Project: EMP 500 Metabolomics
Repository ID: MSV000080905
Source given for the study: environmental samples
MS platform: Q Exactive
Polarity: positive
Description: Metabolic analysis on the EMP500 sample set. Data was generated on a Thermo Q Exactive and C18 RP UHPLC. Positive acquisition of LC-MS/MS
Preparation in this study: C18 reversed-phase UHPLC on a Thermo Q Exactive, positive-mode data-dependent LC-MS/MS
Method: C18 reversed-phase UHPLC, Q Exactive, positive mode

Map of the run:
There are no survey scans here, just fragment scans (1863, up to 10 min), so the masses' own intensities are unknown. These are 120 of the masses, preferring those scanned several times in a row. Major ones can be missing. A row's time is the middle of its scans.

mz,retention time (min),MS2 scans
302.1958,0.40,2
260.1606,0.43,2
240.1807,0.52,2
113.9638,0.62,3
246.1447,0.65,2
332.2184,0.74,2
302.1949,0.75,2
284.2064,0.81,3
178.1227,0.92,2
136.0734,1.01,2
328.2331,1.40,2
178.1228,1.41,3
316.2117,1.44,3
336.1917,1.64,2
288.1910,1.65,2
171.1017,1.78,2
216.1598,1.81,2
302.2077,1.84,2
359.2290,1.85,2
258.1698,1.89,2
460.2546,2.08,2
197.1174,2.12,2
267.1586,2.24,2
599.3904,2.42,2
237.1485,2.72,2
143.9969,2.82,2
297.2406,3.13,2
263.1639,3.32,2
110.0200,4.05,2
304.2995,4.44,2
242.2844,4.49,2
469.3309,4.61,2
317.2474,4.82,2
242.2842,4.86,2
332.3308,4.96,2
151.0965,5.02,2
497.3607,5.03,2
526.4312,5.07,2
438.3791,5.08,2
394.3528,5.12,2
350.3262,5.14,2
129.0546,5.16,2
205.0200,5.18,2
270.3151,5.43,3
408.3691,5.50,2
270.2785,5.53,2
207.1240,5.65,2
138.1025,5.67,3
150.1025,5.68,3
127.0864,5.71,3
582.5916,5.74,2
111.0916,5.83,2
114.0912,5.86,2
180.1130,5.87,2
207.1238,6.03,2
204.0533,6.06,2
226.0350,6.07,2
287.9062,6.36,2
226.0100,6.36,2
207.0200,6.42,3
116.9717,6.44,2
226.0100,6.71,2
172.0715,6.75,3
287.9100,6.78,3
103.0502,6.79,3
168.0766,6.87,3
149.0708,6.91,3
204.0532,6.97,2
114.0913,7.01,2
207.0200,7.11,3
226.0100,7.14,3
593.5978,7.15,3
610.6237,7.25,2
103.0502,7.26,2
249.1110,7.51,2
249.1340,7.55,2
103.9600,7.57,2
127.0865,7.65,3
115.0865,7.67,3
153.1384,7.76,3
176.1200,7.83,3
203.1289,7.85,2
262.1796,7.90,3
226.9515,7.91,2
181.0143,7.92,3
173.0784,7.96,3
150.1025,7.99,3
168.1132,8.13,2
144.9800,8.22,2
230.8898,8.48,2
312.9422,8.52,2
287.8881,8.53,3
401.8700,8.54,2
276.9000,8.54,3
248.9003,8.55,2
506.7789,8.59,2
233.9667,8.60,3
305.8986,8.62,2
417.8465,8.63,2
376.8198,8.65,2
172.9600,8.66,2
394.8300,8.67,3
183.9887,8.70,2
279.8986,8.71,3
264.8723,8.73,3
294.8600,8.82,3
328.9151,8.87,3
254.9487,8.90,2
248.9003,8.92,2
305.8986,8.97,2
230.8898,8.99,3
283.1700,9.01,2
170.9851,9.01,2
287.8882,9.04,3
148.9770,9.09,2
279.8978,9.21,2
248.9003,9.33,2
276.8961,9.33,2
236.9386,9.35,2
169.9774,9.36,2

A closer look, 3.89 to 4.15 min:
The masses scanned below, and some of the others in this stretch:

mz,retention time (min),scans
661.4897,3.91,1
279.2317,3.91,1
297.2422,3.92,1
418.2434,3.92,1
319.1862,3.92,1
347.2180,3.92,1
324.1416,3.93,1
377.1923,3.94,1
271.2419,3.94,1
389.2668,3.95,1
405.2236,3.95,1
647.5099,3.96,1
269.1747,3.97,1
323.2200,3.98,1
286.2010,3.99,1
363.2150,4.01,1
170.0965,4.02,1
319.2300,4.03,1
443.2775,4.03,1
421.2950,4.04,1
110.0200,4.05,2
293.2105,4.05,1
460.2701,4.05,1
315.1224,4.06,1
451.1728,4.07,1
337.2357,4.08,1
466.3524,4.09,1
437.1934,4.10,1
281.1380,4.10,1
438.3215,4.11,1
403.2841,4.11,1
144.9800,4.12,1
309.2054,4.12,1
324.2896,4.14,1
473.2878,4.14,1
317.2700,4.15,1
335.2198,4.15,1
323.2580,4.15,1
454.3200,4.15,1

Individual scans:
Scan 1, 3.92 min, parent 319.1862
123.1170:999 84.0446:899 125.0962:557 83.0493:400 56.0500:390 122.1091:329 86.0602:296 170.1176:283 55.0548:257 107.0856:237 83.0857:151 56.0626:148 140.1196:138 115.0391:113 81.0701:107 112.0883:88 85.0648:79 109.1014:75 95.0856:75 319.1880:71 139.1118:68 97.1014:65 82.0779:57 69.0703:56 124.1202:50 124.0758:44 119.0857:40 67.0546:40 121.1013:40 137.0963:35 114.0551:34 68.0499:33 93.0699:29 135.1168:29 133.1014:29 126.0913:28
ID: Likely formula C14H23NO6 ([M+NH4]+, ion C14H27N2O6+). This ion alone may not settle the call. Estimated probability 0.83.
Fragment ions: m/z 319.1880 C14H27N2O6+ precursor; m/z 170.1176 C9H16NO2+; m/z 139.1118 C9H15O+; m/z 125.0962 C8H13O+; m/z 124.0758 C7H10NO+; m/z 123.1170 C9H15+; m/z 119.0857 C9H11+; m/z 115.0391 C5H7O3+; m/z 109.1014 C8H13+; m/z 107.0856 C8H11+; m/z 97.1014 C7H13+; m/z 95.0856 C7H11+; m/z 86.0602 C4H8NO+; m/z 85.0648 C5H9O+; m/z 84.0446 C4H6NO+; m/z 83.0857 C6H11+; m/z 83.0493 C5H7O+; m/z 81.0701 C6H9+; m/z 69.0703 C5H9+; m/z 56.0500 C3H6N+; m/z 55.0548 C4H7+

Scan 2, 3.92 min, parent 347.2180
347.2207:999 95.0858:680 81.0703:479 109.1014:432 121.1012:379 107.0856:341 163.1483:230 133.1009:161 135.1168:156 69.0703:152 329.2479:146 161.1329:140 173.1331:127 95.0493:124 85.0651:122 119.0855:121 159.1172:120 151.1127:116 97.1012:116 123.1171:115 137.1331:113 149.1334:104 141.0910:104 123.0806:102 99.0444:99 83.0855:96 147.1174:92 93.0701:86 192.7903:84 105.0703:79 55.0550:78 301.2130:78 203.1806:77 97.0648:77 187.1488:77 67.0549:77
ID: Likely formula C19H32O4 ([M+Na]+, ion C19H32NaO4+). Estimated probability 0.77.
Fragment ions: m/z 347.2207 C19H32NaO4+ precursor; m/z 301.2130 C18H30NaO2+ (loss of CH2O2); m/z 203.1806 C15H23+; m/z 187.1488 C14H19+; m/z 173.1331 C13H17+; m/z 163.1483 C12H19+; m/z 161.1329 C12H17+; m/z 159.1172 C12H15+; m/z 151.1127 C10H15O+; m/z 149.1334 C11H17+; m/z 147.1174 C11H15+; m/z 141.0910 C8H13O2+; m/z 137.1331 C10H17+; m/z 135.1168 C10H15+; m/z 133.1009 C10H13+; m/z 123.1171 C9H15+; m/z 123.0806 C8H11O+; m/z 121.1012 C9H13+; m/z 119.0855 C9H11+; m/z 109.1014 C8H13+; m/z 107.0856 C8H11+; m/z 105.0703 C8H9+; m/z 99.0444 C5H7O2+; m/z 97.1012 C7H13+; m/z 97.0648 C6H9O+; m/z 95.0858 C7H11+; m/z 95.0493 C6H7O+; m/z 93.0701 C7H9+; m/z 85.0651 C5H9O+; m/z 83.0855 C6H11+; m/z 81.0703 C6H9+; m/z 69.0703 C5H9+; m/z 67.0549 C5H7+; m/z 55.0550 C4H7+

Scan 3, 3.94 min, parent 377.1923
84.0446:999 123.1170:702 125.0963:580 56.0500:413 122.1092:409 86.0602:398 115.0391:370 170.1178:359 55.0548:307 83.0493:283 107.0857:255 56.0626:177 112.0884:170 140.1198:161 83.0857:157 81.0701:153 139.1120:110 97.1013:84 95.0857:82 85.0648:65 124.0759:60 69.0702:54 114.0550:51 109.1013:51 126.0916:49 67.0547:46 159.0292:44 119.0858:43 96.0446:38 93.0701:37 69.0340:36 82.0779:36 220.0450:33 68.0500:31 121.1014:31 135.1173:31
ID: Ion formula probably C19H30NaO6+. A better scan would help confirm this. Estimated probability 0.78.
Fragment ions: m/z 159.0292 C6H7O5+; m/z 139.1120 C9H15O+; m/z 125.0963 C8H13O+; m/z 123.1170 C9H15+; m/z 119.0858 C9H11+; m/z 115.0391 C5H7O3+; m/z 109.1013 C8H13+; m/z 107.0857 C8H11+; m/z 97.1013 C7H13+; m/z 95.0857 C7H11+; m/z 85.0648 C5H9O+; m/z 83.0857 C6H11+; m/z 83.0493 C5H7O+; m/z 81.0701 C6H9+; m/z 69.0702 C5H9+; m/z 67.0547 C5H7+; m/z 55.0548 C4H7+

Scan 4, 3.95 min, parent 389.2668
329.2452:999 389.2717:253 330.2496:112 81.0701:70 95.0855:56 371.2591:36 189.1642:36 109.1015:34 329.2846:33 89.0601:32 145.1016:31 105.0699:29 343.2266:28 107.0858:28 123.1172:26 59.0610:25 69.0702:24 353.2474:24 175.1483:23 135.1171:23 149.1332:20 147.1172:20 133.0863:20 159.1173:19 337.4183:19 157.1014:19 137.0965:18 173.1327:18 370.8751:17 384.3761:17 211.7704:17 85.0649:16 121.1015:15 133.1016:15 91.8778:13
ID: Likely formula C22H38O4 ([M+Na]+, ion C22H38NaO4+). Estimated probability 0.94. Likely class: Prenol lipids.
Structure candidates for C22H38O4 [M+Na]+, most likely first: 0.07 CC(=O)OC1(C)CCC2C(C)(C)CCCC2(C)C1CCC(C)CC(=O)O; 0.05 C=CC(C)(O)CCC1C(C)(O)CC(OC(C)=O)C2C(C)(C)CCCC21C; 0.88 not listed
Fragment ions: m/z 329.2452 C20H34NaO2+ (loss of C2H4O2); m/z 95.0855 C7H11+; m/z 81.0701 C6H9+

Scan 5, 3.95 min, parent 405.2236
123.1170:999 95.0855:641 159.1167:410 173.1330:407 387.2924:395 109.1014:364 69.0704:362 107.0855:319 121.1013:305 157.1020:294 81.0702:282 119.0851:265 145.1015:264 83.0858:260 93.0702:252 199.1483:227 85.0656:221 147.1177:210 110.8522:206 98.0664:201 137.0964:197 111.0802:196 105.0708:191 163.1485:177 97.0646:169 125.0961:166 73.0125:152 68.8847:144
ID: Ion formula probably C21H34NaO6+. This ion alone may not settle the call. Estimated probability 0.76.
Fragment ions: m/z 199.1483 C15H19+; m/z 173.1330 C13H17+; m/z 163.1485 C12H19+; m/z 159.1167 C12H15+; m/z 157.1020 C12H13+; m/z 147.1177 C11H15+; m/z 145.1015 C11H13+; m/z 137.0964 C9H13O+; m/z 125.0961 C8H13O+; m/z 123.1170 C9H15+; m/z 121.1013 C9H13+; m/z 119.0851 C9H11+; m/z 111.0802 C7H11O+; m/z 109.1014 C8H13+; m/z 107.0855 C8H11+; m/z 105.0708 C8H9+; m/z 97.0646 C6H9O+; m/z 95.0855 C7H11+; m/z 93.0702 C7H9+; m/z 85.0656 C5H9O+; m/z 83.0858 C6H11+; m/z 81.0702 C6H9+; m/z 69.0704 C5H9+

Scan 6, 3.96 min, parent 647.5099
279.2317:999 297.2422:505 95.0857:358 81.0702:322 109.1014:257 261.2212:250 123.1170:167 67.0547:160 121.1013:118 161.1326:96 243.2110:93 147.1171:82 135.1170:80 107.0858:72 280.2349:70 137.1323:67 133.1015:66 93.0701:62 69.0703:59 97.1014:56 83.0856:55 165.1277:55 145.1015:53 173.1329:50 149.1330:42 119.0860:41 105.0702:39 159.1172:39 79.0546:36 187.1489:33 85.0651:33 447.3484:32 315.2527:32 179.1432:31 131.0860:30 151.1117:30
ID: Ion formula probably C36H71O9+. This ion alone may not settle the call. Estimated probability 0.56.
Fragment ions: m/z 297.2422 C18H33O3+; m/z 279.2317 C18H31O2+; m/z 261.2212 C18H29O+; m/z 243.2110 C18H27+; m/z 173.1329 C13H17+; m/z 165.1277 C11H17O+; m/z 161.1326 C12H17+; m/z 149.1330 C11H17+; m/z 147.1171 C11H15+; m/z 145.1015 C11H13+; m/z 137.1323 C10H17+; m/z 135.1170 C10H15+; m/z 133.1015 C10H13+; m/z 123.1170 C9H15+; m/z 121.1013 C9H13+; m/z 119.0860 C9H11+; m/z 109.1014 C8H13+; m/z 107.0858 C8H11+; m/z 97.1014 C7H13+; m/z 95.0857 C7H11+; m/z 93.0701 C7H9+; m/z 83.0856 C6H11+; m/z 81.0702 C6H9+; m/z 69.0703 C5H9+; m/z 67.0547 C5H7+

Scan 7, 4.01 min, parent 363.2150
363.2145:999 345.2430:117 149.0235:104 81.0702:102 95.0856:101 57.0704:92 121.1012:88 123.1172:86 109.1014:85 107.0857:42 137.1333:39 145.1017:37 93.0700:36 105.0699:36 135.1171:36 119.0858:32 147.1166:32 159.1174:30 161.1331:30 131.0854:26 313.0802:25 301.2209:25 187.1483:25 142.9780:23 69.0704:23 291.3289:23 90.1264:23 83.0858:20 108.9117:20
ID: Likely formula C19H32O5 ([M+Na]+, ion C19H32NaO5+). A better scan would help confirm this. Estimated probability 0.77.
Fragment ions: m/z 363.2145 C19H32NaO5+ precursor; m/z 187.1483 C14H19+; m/z 161.1331 C12H17+; m/z 159.1174 C12H15+; m/z 149.0235 C8H5O3+; m/z 147.1166 C11H15+; m/z 145.1017 C11H13+; m/z 137.1333 C10H17+; m/z 135.1171 C10H15+; m/z 131.0854 C10H11+; m/z 123.1172 C9H15+; m/z 121.1012 C9H13+; m/z 119.0858 C9H11+; m/z 109.1014 C8H13+; m/z 107.0857 C8H11+; m/z 105.0699 C8H9+; m/z 95.0856 C7H11+; m/z 93.0700 C7H9+; m/z 83.0858 C6H11+; m/z 81.0702 C6H9+; m/z 69.0704 C5H9+; m/z 57.0704 C4H9+

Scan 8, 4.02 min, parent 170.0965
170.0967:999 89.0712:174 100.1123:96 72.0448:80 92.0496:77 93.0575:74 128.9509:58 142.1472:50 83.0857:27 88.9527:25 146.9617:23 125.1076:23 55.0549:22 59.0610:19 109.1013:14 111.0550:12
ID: Ion formula C12H12N+; adduct and structure open.

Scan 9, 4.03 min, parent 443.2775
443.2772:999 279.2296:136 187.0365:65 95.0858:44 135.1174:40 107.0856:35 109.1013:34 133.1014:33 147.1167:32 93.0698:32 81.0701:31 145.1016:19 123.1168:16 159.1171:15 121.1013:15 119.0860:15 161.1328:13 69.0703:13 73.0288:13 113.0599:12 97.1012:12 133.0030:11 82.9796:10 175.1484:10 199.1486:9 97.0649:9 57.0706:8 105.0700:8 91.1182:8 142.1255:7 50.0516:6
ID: Likely formula C25H40O5 ([M+Na]+, ion C25H40NaO5+). Estimated probability 0.83.
Fragment ions: m/z 443.2772 C25H40NaO5+ precursor; m/z 279.2296 C16H32NaO2+; m/z 199.1486 C15H19+; m/z 187.0365 C9H8NaO3+; m/z 175.1484 C13H19+; m/z 161.1328 C12H17+; m/z 159.1171 C12H15+; m/z 147.1167 C11H15+; m/z 145.1016 C11H13+; m/z 135.1174 C10H15+; m/z 133.1014 C10H13+; m/z 123.1168 C9H15+; m/z 121.1013 C9H13+; m/z 119.0860 C9H11+; m/z 113.0599 C6H9O2+; m/z 109.1013 C8H13+; m/z 107.0856 C8H11+; m/z 105.0700 C8H9+; m/z 97.1012 C7H13+; m/z 97.0649 C6H9O+; m/z 95.0858 C7H11+; m/z 93.0698 C7H9+; m/z 81.0701 C6H9+; m/z 73.0288 C3H5O2+; m/z 69.0703 C5H9+; m/z 57.0706 C4H9+

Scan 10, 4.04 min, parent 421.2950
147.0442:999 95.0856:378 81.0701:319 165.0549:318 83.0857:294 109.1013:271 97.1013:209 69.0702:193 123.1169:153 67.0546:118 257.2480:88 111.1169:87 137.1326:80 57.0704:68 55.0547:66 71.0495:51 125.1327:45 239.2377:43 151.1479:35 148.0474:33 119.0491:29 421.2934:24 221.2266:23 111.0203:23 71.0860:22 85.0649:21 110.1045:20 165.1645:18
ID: Comes out with scan 9, and together they fit one molecule, C25H40O5, as [M+Na]+ there and [M+H]+ here. [M+H]+ of C25H40O5; a weak lead is O=C(C=Cc1ccc(O)cc1)OC(CCCCCCO)CCCCCCCCCO or something close to it. Estimated probability 0.51.
Structure candidates for C25H40O5 [M+H]+, most likely first: 0.32 O=C(C=Cc1ccc(O)cc1)OC(CCCCCCO)CCCCCCCCCO; 0.68 not listed
Fragment ions: m/z 421.2934 C25H41O5+ precursor; m/z 257.2480 C16H33O2+; m/z 239.2377 C16H31O+; m/z 165.0549 C9H9O3+; m/z 147.0442 C9H7O2+; m/z 137.1326 C10H17+; m/z 125.1327 C9H17+; m/z 123.1169 C9H15+; m/z 111.1169 C8H15+; m/z 109.1013 C8H13+; m/z 97.1013 C7H13+; m/z 95.0856 C7H11+; m/z 83.0857 C6H11+; m/z 81.0701 C6H9+; m/z 71.0495 C4H7O+; m/z 69.0702 C5H9+; m/z 67.0546 C5H7+; m/z 57.0704 C4H9+; m/z 55.0547 C4H7+

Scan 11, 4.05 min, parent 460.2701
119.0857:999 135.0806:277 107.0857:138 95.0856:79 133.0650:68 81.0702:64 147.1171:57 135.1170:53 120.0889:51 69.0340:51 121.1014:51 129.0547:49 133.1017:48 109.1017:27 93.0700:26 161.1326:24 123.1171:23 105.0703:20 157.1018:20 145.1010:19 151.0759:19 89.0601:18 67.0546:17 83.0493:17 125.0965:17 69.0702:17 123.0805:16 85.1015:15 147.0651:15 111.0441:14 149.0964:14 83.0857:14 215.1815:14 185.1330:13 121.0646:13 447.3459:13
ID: Ion formula probably C26H38NO6+. A better scan would help confirm this. Estimated probability 0.80.
Fragment ions: m/z 147.1171 C11H15+; m/z 135.1170 C10H15+; m/z 135.0806 C9H11O+; m/z 133.1017 C10H13+; m/z 133.0650 C9H9O+; m/z 129.0547 C6H9O3+; m/z 121.1014 C9H13+; m/z 119.0857 C9H11+; m/z 107.0857 C8H11+; m/z 95.0856 C7H11+; m/z 81.0702 C6H9+; m/z 69.0340 C4H5O+

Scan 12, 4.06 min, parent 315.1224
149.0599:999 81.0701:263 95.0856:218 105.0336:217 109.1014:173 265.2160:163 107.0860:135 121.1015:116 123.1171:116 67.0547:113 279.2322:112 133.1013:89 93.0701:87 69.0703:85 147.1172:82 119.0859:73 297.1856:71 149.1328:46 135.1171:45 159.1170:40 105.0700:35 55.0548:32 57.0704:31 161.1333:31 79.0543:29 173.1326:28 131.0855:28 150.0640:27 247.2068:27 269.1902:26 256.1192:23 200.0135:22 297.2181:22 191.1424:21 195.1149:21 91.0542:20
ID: Tentatively Diethylene glycol dibenzoate, O=C(OCCOCCOC(=O)c1ccccc1)c1ccccc1 (C18H18O5, [M+H]+). Estimated probability 0.63.
Structure candidates for C18H18O5 [M+H]+, most likely first: 0.63 Diethylene glycol dibenzoate, O=C(OCCOCCOC(=O)c1ccccc1)c1ccccc1; 0.37 not listed
Fragment ions: m/z 149.0599 C9H9O2+; m/z 147.1172 C11H15+; m/z 135.1171 C10H15+; m/z 133.1013 C10H13+; m/z 121.1015 C9H13+; m/z 119.0859 C9H11+; m/z 109.1014 C8H13+; m/z 107.0860 C8H11+; m/z 105.0336 C7H5O+; m/z 95.0856 C7H11+; m/z 93.0701 C7H9+; m/z 81.0701 C6H9+; m/z 69.0703 C5H9+; m/z 67.0547 C5H7+

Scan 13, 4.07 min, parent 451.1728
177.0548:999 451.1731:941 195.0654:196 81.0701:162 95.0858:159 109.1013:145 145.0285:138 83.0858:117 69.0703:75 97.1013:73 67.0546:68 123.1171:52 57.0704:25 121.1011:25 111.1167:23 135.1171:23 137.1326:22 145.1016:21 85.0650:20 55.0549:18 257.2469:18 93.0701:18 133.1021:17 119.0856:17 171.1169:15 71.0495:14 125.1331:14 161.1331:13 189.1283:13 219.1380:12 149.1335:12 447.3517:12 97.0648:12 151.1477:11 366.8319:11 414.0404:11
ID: By mass alone: 123.1171 C9H15+, 109.1013 C8H13+, 97.1013 C7H13+, 95.0858 C7H11+, 83.0858 C6H11+, 81.0701 C6H9+, 69.0703 C5H9+, 67.0546 C5H7+. Formula candidates: C19H32O10P+ 0.39; C26H27O7+ 0.10; C24H28NaO7+ 0.09. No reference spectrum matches.

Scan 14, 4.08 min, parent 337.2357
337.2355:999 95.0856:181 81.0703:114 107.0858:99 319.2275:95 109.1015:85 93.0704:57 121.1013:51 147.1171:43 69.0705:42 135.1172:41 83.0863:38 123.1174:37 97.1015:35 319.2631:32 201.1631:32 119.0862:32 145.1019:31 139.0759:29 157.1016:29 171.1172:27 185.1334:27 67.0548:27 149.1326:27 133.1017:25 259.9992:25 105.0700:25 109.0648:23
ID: Ion formula probably C20H33O4+. A better scan would help confirm this. Estimated probability 0.84.
Fragment ions: m/z 337.2355 C20H33O4+ precursor; m/z 319.2275 C20H31O3+ (loss of H2O); m/z 201.1631 C15H21+; m/z 185.1334 C14H17+; m/z 171.1172 C13H15+; m/z 157.1016 C12H13+; m/z 149.1326 C11H17+; m/z 147.1171 C11H15+; m/z 145.1019 C11H13+; m/z 139.0759 C8H11O2+; m/z 135.1172 C10H15+; m/z 133.1017 C10H13+; m/z 123.1174 C9H15+; m/z 121.1013 C9H13+; m/z 119.0862 C9H11+; m/z 109.1015 C8H13+; m/z 109.0648 C7H9O+; m/z 107.0858 C8H11+; m/z 105.0700 C8H9+; m/z 97.1015 C7H13+; m/z 95.0856 C7H11+; m/z 93.0704 C7H9+; m/z 83.0863 C6H11+; m/z 81.0703 C6H9+; m/z 69.0705 C5H9+; m/z 67.0548 C5H7+

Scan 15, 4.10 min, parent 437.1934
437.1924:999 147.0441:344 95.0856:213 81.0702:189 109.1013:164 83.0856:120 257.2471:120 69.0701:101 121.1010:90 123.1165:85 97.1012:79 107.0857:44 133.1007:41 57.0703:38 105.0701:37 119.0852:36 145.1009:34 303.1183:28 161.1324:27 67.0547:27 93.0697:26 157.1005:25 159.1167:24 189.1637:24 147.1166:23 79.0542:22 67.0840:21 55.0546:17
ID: Ion formula probably C24H30NaO6+. Estimated probability 0.53.
Fragment ions: m/z 437.1924 C24H30NaO6+ precursor; m/z 189.1637 C14H21+; m/z 161.1324 C12H17+; m/z 159.1167 C12H15+; m/z 157.1005 C12H13+; m/z 147.1166 C11H15+; m/z 147.0441 C9H7O2+; m/z 145.1009 C11H13+; m/z 133.1007 C10H13+; m/z 123.1165 C9H15+; m/z 121.1010 C9H13+; m/z 119.0852 C9H11+; m/z 109.1013 C8H13+; m/z 107.0857 C8H11+; m/z 105.0701 C8H9+; m/z 97.1012 C7H13+; m/z 95.0856 C7H11+; m/z 93.0697 C7H9+; m/z 83.0856 C6H11+; m/z 81.0702 C6H9+; m/z 79.0542 C6H7+; m/z 69.0701 C5H9+; m/z 67.0547 C5H7+; m/z 57.0703 C4H9+; m/z 55.0546 C4H7+

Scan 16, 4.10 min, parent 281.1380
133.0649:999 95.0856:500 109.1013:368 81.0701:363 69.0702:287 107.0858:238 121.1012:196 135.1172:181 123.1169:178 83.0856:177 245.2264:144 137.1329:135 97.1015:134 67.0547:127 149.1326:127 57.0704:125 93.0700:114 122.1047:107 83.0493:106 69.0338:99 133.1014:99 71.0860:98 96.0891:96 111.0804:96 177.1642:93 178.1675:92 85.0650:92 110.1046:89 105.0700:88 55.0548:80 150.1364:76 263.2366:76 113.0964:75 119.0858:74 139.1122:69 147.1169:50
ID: Likely formula C15H20O5 ([M+H]+, ion C15H21O5+). Estimated probability 0.86.
Fragment ions: m/z 149.1326 C11H17+; m/z 147.1169 C11H15+; m/z 139.1122 C9H15O+; m/z 137.1329 C10H17+; m/z 135.1172 C10H15+; m/z 133.1014 C10H13+; m/z 133.0649 C9H9O+; m/z 123.1169 C9H15+; m/z 121.1012 C9H13+; m/z 119.0858 C9H11+; m/z 113.0964 C7H13O+; m/z 111.0804 C7H11O+; m/z 109.1013 C8H13+; m/z 107.0858 C8H11+; m/z 105.0700 C8H9+; m/z 97.1015 C7H13+; m/z 95.0856 C7H11+; m/z 93.0700 C7H9+; m/z 85.0650 C5H9O+; m/z 83.0856 C6H11+; m/z 83.0493 C5H7O+; m/z 81.0701 C6H9+; m/z 71.0860 C5H11+; m/z 69.0702 C5H9+; m/z 69.0338 C4H5O+; m/z 67.0547 C5H7+; m/z 57.0704 C4H9+; m/z 55.0548 C4H7+

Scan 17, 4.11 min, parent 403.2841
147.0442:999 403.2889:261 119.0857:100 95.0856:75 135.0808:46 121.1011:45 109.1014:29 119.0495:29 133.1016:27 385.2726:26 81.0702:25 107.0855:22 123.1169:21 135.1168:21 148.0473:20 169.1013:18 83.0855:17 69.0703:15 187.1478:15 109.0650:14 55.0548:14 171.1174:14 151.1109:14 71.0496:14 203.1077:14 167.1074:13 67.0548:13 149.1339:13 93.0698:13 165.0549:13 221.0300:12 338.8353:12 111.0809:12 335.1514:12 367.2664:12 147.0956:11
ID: Ion formula C25H39O4+; adduct and structure open. Estimated probability 0.95.
Fragment ions: m/z 403.2889 C25H39O4+ precursor; m/z 147.0442 C9H7O2+; m/z 135.0808 C9H11O+; m/z 121.1011 C9H13+; m/z 119.0857 C9H11+; m/z 95.0856 C7H11+

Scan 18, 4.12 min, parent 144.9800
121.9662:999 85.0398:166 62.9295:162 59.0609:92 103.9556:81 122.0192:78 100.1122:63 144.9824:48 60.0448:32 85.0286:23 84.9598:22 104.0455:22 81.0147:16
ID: No confident formula. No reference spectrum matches.

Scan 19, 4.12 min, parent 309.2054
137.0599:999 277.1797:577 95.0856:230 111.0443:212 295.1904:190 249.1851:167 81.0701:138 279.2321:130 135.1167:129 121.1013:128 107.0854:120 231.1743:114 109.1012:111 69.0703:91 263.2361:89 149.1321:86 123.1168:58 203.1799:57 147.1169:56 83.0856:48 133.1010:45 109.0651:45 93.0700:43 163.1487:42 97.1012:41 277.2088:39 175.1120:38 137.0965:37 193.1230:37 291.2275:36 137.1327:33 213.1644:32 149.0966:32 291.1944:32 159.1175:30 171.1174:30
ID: Likely formula C18H28O4 ([M+H]+, ion C18H29O4+). Estimated probability 0.77.
Fragment ions: m/z 295.1904 C17H27O4+ (loss of CH2); m/z 277.1797 C17H25O3+ (loss of CH4O); m/z 249.1851 C16H25O2+ (loss of C2H4O2); m/z 231.1743 C16H23O+ (loss of C2H6O3); m/z 203.1799 C15H23+; m/z 163.1487 C12H19+; m/z 149.1321 C11H17+; m/z 147.1169 C11H15+; m/z 137.0599 C8H9O2+; m/z 135.1167 C10H15+; m/z 133.1010 C10H13+; m/z 123.1168 C9H15+; m/z 121.1013 C9H13+; m/z 111.0443 C6H7O2+; m/z 109.1012 C8H13+; m/z 109.0651 C7H9O+; m/z 107.0854 C8H11+; m/z 97.1012 C7H13+; m/z 95.0856 C7H11+; m/z 93.0700 C7H9+; m/z 83.0856 C6H11+; m/z 81.0701 C6H9+; m/z 69.0703 C5H9+

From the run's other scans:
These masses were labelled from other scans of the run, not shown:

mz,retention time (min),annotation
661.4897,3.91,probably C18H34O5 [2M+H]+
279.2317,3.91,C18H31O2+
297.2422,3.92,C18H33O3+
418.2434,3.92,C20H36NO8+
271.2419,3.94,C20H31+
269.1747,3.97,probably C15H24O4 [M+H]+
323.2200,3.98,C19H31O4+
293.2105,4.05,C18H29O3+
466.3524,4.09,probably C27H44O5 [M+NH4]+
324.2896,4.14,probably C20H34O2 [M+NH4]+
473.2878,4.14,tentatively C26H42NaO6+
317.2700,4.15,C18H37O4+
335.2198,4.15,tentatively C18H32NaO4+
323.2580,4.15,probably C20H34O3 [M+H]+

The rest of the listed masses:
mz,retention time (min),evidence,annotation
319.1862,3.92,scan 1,probably C14H23NO6 [M+NH4]+
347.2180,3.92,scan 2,probably C19H32O4 [M+Na]+
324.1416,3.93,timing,probably [M+Na]+ of the molecule that gives 319.1862 (C14H23NO6)
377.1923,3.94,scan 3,tentatively C19H30NaO6+
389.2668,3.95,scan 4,probably C22H38O4 [M+Na]+
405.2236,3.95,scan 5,tentatively C21H34NaO6+
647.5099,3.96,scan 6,tentatively C36H71O9+
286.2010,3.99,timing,probably [M+NH4]+ of the molecule that gives 269.1747 (C15H24O4)
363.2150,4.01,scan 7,probably C19H32O5 [M+Na]+
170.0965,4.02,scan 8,probably C12H12N+
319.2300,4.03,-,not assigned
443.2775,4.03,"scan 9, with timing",probably [M+Na]+ of the molecule that gives 421.2950 (tentatively O=C(C=Cc1ccc(O)cc1)OC(CCCCCCO)CCCCCCCCCO or an isomer)
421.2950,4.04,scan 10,"tentatively O=C(C=Cc1ccc(O)cc1)OC(CCCCCCO)CCCCCCCCCO or an isomer, C25H40O5 [M+H]+"
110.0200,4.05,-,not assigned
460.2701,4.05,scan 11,tentatively C26H38NO6+
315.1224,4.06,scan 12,"tentatively Diethylene glycol dibenzoate, C18H18O5 [M+H]+, usually a lab contaminant"
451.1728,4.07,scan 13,not assigned
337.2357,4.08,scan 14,tentatively C20H33O4+
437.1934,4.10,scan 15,tentatively C24H30NaO6+
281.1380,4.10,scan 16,probably C15H20O5 [M+H]+
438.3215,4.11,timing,probably [M+NH4]+ of the molecule that gives 421.2950 (tentatively O=C(C=Cc1ccc(O)cc1)OC(CCCCCCO)CCCCCCCCCO or an isomer)
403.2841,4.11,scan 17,C25H39O4+
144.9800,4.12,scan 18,not assigned
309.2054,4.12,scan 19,probably C18H28O4 [M+H]+
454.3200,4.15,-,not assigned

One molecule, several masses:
- At 3.92 min, 2 masses probably come from one molecule, C14H23NO6: 319.1862 [M+NH4]+ and 324.1416 [M+Na]+.
- At 3.97 min, 2 masses probably come from one molecule, C15H24O4: 269.1747 [M+H]+ and 286.2010 [M+NH4]+.
- At 4.04 min, 3 masses probably come from one molecule, tentatively O=C(C=Cc1ccc(O)cc1)OC(CCCCCCO)CCCCCCCCCO or an isomer (C25H40O5): 421.2950 [M+H]+, 443.2775 [M+Na]+ and 438.3215 [M+NH4]+.